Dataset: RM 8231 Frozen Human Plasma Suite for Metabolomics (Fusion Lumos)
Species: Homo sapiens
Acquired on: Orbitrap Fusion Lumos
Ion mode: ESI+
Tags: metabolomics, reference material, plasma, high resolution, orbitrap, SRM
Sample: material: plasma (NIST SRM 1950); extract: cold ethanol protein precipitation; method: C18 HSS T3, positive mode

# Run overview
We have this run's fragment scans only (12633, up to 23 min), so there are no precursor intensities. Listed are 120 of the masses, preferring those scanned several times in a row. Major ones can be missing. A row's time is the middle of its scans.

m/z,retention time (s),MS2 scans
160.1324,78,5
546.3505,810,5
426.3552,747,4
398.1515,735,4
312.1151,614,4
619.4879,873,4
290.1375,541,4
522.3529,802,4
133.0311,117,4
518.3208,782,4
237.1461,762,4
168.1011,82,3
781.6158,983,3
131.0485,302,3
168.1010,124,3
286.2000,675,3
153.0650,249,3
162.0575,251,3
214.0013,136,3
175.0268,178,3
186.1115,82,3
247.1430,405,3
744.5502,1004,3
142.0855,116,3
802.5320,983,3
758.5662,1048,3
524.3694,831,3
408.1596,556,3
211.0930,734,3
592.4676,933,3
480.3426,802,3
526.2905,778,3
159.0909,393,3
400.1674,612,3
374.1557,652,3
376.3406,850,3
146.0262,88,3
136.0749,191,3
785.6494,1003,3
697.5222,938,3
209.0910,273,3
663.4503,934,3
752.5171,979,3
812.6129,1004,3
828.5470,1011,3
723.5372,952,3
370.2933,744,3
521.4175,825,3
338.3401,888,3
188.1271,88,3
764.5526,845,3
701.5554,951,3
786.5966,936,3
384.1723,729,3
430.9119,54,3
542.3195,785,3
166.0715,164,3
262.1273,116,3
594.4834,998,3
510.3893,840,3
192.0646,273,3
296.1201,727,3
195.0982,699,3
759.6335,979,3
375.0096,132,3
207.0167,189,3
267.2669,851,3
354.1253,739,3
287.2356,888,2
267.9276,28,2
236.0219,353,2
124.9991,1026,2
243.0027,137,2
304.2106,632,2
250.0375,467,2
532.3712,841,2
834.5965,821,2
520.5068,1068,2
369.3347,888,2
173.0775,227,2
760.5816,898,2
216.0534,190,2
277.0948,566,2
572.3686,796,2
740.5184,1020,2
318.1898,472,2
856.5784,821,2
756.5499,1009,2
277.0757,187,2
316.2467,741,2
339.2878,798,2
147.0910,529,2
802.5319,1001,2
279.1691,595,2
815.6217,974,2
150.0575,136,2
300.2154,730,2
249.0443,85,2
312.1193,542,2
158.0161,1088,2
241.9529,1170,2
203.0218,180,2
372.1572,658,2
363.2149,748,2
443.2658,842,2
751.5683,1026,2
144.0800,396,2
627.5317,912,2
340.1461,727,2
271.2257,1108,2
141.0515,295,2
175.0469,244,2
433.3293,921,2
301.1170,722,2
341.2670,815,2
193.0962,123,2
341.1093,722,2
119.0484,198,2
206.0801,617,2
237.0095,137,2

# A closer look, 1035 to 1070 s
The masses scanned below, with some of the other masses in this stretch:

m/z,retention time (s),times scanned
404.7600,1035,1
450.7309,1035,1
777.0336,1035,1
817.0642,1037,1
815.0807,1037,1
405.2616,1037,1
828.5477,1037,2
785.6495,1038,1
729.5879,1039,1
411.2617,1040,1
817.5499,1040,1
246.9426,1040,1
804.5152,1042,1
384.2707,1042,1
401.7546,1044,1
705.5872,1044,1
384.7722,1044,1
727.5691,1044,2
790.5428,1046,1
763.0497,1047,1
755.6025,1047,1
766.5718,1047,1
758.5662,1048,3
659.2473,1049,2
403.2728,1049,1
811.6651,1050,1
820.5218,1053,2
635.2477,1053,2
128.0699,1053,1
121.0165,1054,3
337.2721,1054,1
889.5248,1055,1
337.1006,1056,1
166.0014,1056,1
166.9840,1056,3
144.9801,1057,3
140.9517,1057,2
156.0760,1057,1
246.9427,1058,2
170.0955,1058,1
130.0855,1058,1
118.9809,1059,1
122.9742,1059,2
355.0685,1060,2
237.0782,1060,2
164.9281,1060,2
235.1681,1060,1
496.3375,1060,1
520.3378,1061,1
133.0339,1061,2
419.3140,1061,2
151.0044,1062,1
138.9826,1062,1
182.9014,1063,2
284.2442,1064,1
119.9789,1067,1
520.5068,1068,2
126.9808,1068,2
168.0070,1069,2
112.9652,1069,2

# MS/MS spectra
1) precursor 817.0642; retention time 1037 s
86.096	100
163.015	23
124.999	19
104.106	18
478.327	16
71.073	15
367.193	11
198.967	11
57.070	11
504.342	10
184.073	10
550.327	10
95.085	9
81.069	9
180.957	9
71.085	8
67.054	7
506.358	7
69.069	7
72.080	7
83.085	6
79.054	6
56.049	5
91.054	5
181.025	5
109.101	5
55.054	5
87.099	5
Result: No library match. No formula scored well. Low-mass fragments fit 109.101 C8H13+, 104.106 C5H14NO+, 95.085 C7H11+, 91.054 C7H7+, 86.096 C5H12N+, 83.085 C6H11+, 81.069 C6H9+, 79.054 C6H7+, 72.080 C4H10N+, 71.085 C5H11+, 69.069 C5H9+, 67.054 C5H7+, 57.070 C4H9+, 56.049 C3H6N+, 55.054 C4H7+. Often a marker: 104.106 (choline); isomers are possible.

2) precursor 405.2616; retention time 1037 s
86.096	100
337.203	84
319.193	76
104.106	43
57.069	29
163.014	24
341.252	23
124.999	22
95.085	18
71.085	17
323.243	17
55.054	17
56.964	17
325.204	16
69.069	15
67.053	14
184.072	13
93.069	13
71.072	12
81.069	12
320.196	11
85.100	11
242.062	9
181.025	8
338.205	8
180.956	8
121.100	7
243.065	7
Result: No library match. No formula scored well. Low-mass fragments fit 121.100 C9H13+, 104.106 C5H14NO+, 95.085 C7H11+, 93.069 C7H9+, 86.096 C5H12N+, 85.100 C6H13+, 81.069 C6H9+, 71.085 C5H11+, 69.069 C5H9+, 67.053 C5H7+, 57.069 C4H9+, 55.054 C4H7+. Often a marker: 104.106 (choline); isomers are possible.

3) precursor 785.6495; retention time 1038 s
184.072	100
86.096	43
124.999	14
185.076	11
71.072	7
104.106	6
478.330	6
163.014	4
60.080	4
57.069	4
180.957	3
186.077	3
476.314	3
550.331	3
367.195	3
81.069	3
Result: [M+H]+ of SM 40:2;O2, C45H89N2O6P (rule-based lipid annotation).
Peak assignments:
60.080 = C3H10N+
86.096 = C5H12N+
104.106 = C5H14NO+
124.999 = C2H6O4P+
163.014 = C5H8O4P+
184.072 = C5H15NO4P+

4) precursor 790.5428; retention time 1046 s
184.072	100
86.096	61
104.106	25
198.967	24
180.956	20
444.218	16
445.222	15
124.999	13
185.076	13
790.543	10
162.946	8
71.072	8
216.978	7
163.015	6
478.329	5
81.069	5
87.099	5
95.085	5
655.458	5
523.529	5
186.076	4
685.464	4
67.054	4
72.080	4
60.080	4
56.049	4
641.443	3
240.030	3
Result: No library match. No formula scored well. Low-mass fragments fit 104.106 C5H14NO+, 86.096 C5H12N+, 81.069 C6H9+. Often a marker: 104.106 (choline); isomers are possible.

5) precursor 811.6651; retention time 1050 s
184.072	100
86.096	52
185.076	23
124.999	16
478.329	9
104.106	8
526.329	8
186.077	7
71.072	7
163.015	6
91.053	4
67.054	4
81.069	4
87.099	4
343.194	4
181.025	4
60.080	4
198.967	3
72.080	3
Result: Level 3: SM 42:3;O2 | C47H91N2O6P | [M+H]+. Sum composition; the individual chains are not resolved.
Peak assignments:
67.054 = C5H7+
81.069 = C6H9+
86.096 = C5H12N+
91.053 = C7H7+
104.106 = C5H14NO+
124.999 = C2H6O4P+
163.015 = C5H8O4P+
184.072 = C5H15NO4P+

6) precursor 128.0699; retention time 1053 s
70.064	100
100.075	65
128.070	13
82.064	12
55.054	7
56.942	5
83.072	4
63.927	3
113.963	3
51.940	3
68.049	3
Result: The ion is C6H10NO2+.
Peak assignments:
55.054 = C4H7+ loss of C2H3NO2
70.064 = C4H8N+ loss of C2H2O2
82.064 = C5H8N+ loss of CH2O2
100.075 = C5H10NO+ loss of CO
128.070 = C6H10NO2+ precursor
Possible structures (probability):
5,6,7,7a-tetrahydro-3H-pyrrolo[1,2-c][1,3]oxazol-1-one, O=C1OCN2CCCC12 as [M+H]+, p=0.12
1-(hydroxymethyl)pyrrolidine-2-carboxylic acid, O=C(O)C1CCCN1CO as [M+H-H2O]+, p=0.08
not listed, p=0.80

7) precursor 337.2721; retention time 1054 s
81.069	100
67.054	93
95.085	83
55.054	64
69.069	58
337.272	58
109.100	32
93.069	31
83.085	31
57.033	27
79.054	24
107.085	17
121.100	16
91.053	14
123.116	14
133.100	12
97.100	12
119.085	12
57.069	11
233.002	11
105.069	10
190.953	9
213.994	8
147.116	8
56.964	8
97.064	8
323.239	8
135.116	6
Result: The ion is C21H37O3+. Possibly formed in the source.
Peak assignments:
55.054 = C4H7+
57.033 = C3H5O+
57.069 = C4H9+
67.054 = C5H7+
69.069 = C5H9+
79.054 = C6H7+
81.069 = C6H9+
83.085 = C6H11+
91.053 = C7H7+
93.069 = C7H9+
95.085 = C7H11+
97.064 = C6H9O+
97.100 = C7H13+
105.069 = C8H9+
107.085 = C8H11+
109.100 = C8H13+
119.085 = C9H11+
121.100 = C9H13+
123.116 = C9H15+
133.100 = C10H13+
135.116 = C10H15+
147.116 = C11H15+ loss of C10H22O3
337.272 = C21H37O3+ precursor

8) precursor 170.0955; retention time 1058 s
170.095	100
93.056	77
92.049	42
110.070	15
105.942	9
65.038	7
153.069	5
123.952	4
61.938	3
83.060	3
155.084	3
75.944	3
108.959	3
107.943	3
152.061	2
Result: The ion is C12H12N+. Likely class: Benzene and substituted derivatives.
Peak assignments:
65.038 = C5H5+ loss of C7H7N
92.049 = C6H6N+ loss of C6H6
93.056 = C6H7N+•
153.069 = C12H9+ loss of NH3
170.095 = C12H12N+ precursor

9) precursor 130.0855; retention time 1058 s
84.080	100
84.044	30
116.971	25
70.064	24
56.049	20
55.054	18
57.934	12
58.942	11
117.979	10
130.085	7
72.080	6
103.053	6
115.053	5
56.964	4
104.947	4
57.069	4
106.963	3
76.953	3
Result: The ion is C6H12NO2+.
Peak assignments:
55.054 = C4H7+ loss of C2H5NO2
56.049 = C3H6N+ loss of C3H6O2
70.064 = C4H8N+ loss of C2H4O2
72.080 = C4H10N+ loss of C2H2O2
84.044 = C4H6NO+ loss of C2H6O
84.080 = C5H10N+ loss of CH2O2
130.085 = C6H12NO2+ precursor

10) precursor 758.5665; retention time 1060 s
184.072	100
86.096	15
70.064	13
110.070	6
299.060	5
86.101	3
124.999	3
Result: phosphatidylcholine; PC 34:2; C42H80NO8P; [M+H]+.
Peak assignments:
70.064 = C4H8N+
86.096 = C5H12N+
184.072 = C5H15NO4P+

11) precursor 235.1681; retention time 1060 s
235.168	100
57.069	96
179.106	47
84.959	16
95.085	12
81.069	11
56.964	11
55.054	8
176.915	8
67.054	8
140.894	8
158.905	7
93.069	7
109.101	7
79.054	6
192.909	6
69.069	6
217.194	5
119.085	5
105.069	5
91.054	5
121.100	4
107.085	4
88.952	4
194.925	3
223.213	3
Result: [M+H]+ of C15H22O2; a weak lead is 3,5-Ditert-butyl-4-hydroxybenzaldehyde, CC(C)(C)c1cc(C=O)cc(C(C)(C)C)c1O or something close to it.
Peak assignments:
55.054 = C4H7+ loss of C11H16O2
57.069 = C4H9+ loss of C11H14O2
67.054 = C5H7+ loss of C10H16O2
69.069 = C5H9+ loss of C10H14O2
79.054 = C6H7+ loss of C9H16O2
81.069 = C6H9+ loss of C9H14O2
91.054 = C7H7+ loss of C8H16O2
93.069 = C7H9+ loss of C8H14O2
95.085 = C7H11+ loss of C8H12O2
105.069 = C8H9+ loss of C7H14O2
107.085 = C8H11+ loss of C7H12O2
109.101 = C8H13+ loss of C7H10O2
119.085 = C9H11+ loss of C6H12O2
121.100 = C9H13+ loss of C6H10O2
179.106 = C11H15O2+ loss of C4H8
235.168 = C15H23O2+ precursor
Possible structures for C15H22O2 [M+H]+ (probability):
3,5-Ditert-butyl-4-hydroxybenzaldehyde, CC(C)(C)c1cc(C=O)cc(C(C)(C)C)c1O, p=0.26
3,5-Di-tert-butylsalicylaldehyde, CC(C)(C)c1cc(C=O)c(O)c(C(C)(C)C)c1, p=0.12
not listed, p=0.62

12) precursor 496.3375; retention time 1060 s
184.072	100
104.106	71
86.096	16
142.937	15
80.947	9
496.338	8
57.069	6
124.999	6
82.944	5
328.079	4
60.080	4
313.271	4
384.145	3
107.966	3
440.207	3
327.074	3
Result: lysophosphatidylcholine; LPC 16:0; C24H50NO7P; [M+H]+. The spectrum gives chain length, not branching or attachment site.
Peak assignments:
57.069 = C4H9+
60.080 = C3H10N+
86.096 = C5H12N+
104.106 = C5H14NO+
124.999 = C2H6O4P+
184.072 = C5H15NO4P+
496.338 = C24H51NO7P+ precursor

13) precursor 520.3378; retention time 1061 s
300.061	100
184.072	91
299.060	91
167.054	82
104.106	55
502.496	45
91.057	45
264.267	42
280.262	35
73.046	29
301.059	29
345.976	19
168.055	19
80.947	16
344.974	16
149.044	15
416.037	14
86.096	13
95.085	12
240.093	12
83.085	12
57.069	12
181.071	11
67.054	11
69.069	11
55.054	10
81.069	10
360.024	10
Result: lysophosphatidylcholine; LPC 18:2; C26H50NO7P; [M+H]+.
Peak assignments:
55.054 = C4H7+
57.069 = C4H9+
67.054 = C5H7+
69.069 = C5H9+
81.069 = C6H9+
83.085 = C6H11+
86.096 = C5H12N+
95.085 = C7H11+
104.106 = C5H14NO+
184.072 = C5H15NO4P+
264.267 = C18H34N+

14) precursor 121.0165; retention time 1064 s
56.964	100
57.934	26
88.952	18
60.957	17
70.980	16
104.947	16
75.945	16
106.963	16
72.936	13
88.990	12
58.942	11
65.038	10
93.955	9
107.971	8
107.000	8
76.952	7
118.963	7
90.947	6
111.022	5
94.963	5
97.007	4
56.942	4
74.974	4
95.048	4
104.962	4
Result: Likely inorganic or metal-containing ion.

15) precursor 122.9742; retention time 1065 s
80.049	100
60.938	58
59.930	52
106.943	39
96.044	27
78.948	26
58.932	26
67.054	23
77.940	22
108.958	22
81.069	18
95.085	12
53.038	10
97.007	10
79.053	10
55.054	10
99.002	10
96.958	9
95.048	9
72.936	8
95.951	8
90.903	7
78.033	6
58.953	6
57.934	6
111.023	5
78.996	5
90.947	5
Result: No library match. No formula scored well.

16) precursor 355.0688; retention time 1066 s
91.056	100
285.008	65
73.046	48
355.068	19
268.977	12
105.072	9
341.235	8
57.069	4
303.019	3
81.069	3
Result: Likely siloxane background ion.

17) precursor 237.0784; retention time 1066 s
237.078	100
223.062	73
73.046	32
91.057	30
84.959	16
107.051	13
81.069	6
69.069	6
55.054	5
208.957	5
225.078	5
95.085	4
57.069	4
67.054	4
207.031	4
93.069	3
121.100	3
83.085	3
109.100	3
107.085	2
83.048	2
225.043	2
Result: Likely siloxane background ion.

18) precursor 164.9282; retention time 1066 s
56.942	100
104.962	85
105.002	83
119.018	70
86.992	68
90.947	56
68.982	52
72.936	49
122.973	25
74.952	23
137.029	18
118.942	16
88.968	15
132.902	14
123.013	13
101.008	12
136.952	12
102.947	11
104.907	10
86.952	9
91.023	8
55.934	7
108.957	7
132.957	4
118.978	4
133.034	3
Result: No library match. No formula scored well. Losses from the precursor: CH4O to 132.902, C2H4O2 to 104.907.

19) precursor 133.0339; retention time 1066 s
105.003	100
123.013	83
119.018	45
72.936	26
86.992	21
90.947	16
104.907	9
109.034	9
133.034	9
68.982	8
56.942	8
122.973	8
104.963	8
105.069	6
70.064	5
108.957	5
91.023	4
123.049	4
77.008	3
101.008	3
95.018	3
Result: Reads as magnesium adduct ion (MgC3H9O4+).

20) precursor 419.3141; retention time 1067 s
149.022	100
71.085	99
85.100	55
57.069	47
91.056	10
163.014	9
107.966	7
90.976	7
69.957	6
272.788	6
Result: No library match. Candidate ion formulas, none certain: C26H43O4+ 0.72. Top candidate: [M+H]+ of C26H42O4. Assuming C26H43O4+: assigned product ions: 149.022 C8H5O3+, 85.100 C6H13+, 71.085 C5H11+, 57.069 C4H9+.

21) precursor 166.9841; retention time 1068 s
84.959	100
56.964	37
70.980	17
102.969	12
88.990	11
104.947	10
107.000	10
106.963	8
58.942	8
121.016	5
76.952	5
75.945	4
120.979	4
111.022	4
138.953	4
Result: Likely inorganic or metal-containing ion.

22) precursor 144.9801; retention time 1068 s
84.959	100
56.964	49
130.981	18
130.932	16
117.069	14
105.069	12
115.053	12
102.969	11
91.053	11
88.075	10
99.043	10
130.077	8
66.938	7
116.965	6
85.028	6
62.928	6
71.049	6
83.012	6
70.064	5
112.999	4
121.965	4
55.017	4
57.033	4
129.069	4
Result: Likely inorganic or metal-containing ion. A better scan would help confirm this.

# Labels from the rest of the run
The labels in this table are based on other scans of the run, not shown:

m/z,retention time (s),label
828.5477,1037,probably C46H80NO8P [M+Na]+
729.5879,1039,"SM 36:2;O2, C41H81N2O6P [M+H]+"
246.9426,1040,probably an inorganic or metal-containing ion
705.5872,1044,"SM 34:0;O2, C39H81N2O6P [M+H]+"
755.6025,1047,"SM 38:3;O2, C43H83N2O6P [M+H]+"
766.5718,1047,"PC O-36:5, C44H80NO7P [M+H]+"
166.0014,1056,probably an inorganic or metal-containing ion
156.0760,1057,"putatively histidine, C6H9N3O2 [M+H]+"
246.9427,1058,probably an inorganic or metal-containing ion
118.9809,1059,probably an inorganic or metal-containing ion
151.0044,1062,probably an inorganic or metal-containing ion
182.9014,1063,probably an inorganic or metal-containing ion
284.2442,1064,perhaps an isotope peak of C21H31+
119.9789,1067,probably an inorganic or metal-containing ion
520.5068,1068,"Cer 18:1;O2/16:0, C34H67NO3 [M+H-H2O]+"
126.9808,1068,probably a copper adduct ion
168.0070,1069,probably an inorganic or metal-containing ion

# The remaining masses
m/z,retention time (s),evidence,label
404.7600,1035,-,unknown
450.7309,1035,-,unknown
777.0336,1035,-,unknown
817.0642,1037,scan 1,unknown
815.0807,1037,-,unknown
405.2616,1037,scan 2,unknown
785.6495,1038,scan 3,"SM 40:2;O2, C45H89N2O6P [M+H]+"
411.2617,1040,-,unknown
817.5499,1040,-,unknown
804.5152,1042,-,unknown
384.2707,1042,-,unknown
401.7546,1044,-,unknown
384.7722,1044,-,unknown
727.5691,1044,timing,probably [M+Na]+ of the molecule that gives 705.5872 (SM 34:0;O2)
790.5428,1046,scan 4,unknown
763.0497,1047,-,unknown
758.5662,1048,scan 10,"PC 34:2, C42H80NO8P [M+H]+"
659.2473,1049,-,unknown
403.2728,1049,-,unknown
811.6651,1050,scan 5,"SM 42:3;O2, C47H91N2O6P [M+H]+"
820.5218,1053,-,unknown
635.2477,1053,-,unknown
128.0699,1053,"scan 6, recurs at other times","C6H10NO2+ (perhaps background, or a peak's tail)"
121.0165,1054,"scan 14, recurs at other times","probably an inorganic or metal-containing ion (perhaps background, or a peak's tail)"
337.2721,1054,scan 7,C21H37O3+
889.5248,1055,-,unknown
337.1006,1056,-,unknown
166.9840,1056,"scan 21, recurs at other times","probably an inorganic or metal-containing ion (perhaps background, or a peak's tail)"
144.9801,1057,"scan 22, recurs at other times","probably an inorganic or metal-containing ion (perhaps background, or a peak's tail)"
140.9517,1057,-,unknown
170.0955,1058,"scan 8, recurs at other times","C12H12N+ (perhaps background, or a peak's tail)"
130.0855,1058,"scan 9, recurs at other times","C6H12NO2+ (perhaps background, or a peak's tail)"
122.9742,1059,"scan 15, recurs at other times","unknown (perhaps background, or a peak's tail)"
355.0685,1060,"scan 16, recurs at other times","probably a siloxane background ion (perhaps background, or a peak's tail)"
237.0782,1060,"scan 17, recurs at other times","probably a siloxane background ion (perhaps background, or a peak's tail)"
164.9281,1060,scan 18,unknown
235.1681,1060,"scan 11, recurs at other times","tentatively 3,5-Ditert-butyl-4-hydroxybenzaldehyde or an isomer, C15H22O2 [M+H]+, usually a lab contaminant (perhaps background, or a peak's tail)"
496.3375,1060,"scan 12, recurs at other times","LPC 16:0, C24H50NO7P [M+H]+ (perhaps background, or a peak's tail)"
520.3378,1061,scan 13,"LPC 18:2, C26H50NO7P [M+H]+"
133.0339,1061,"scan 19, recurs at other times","probably a magnesium adduct ion (perhaps background, or a peak's tail)"
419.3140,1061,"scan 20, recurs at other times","unknown (perhaps background, or a peak's tail)"
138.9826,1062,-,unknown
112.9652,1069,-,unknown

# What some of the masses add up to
- At 1044 s, 2 masses probably come from one molecule, SM 34:0;O2 (C39H81N2O6P): 705.5872 [M+H]+ and 727.5691 [M+Na]+.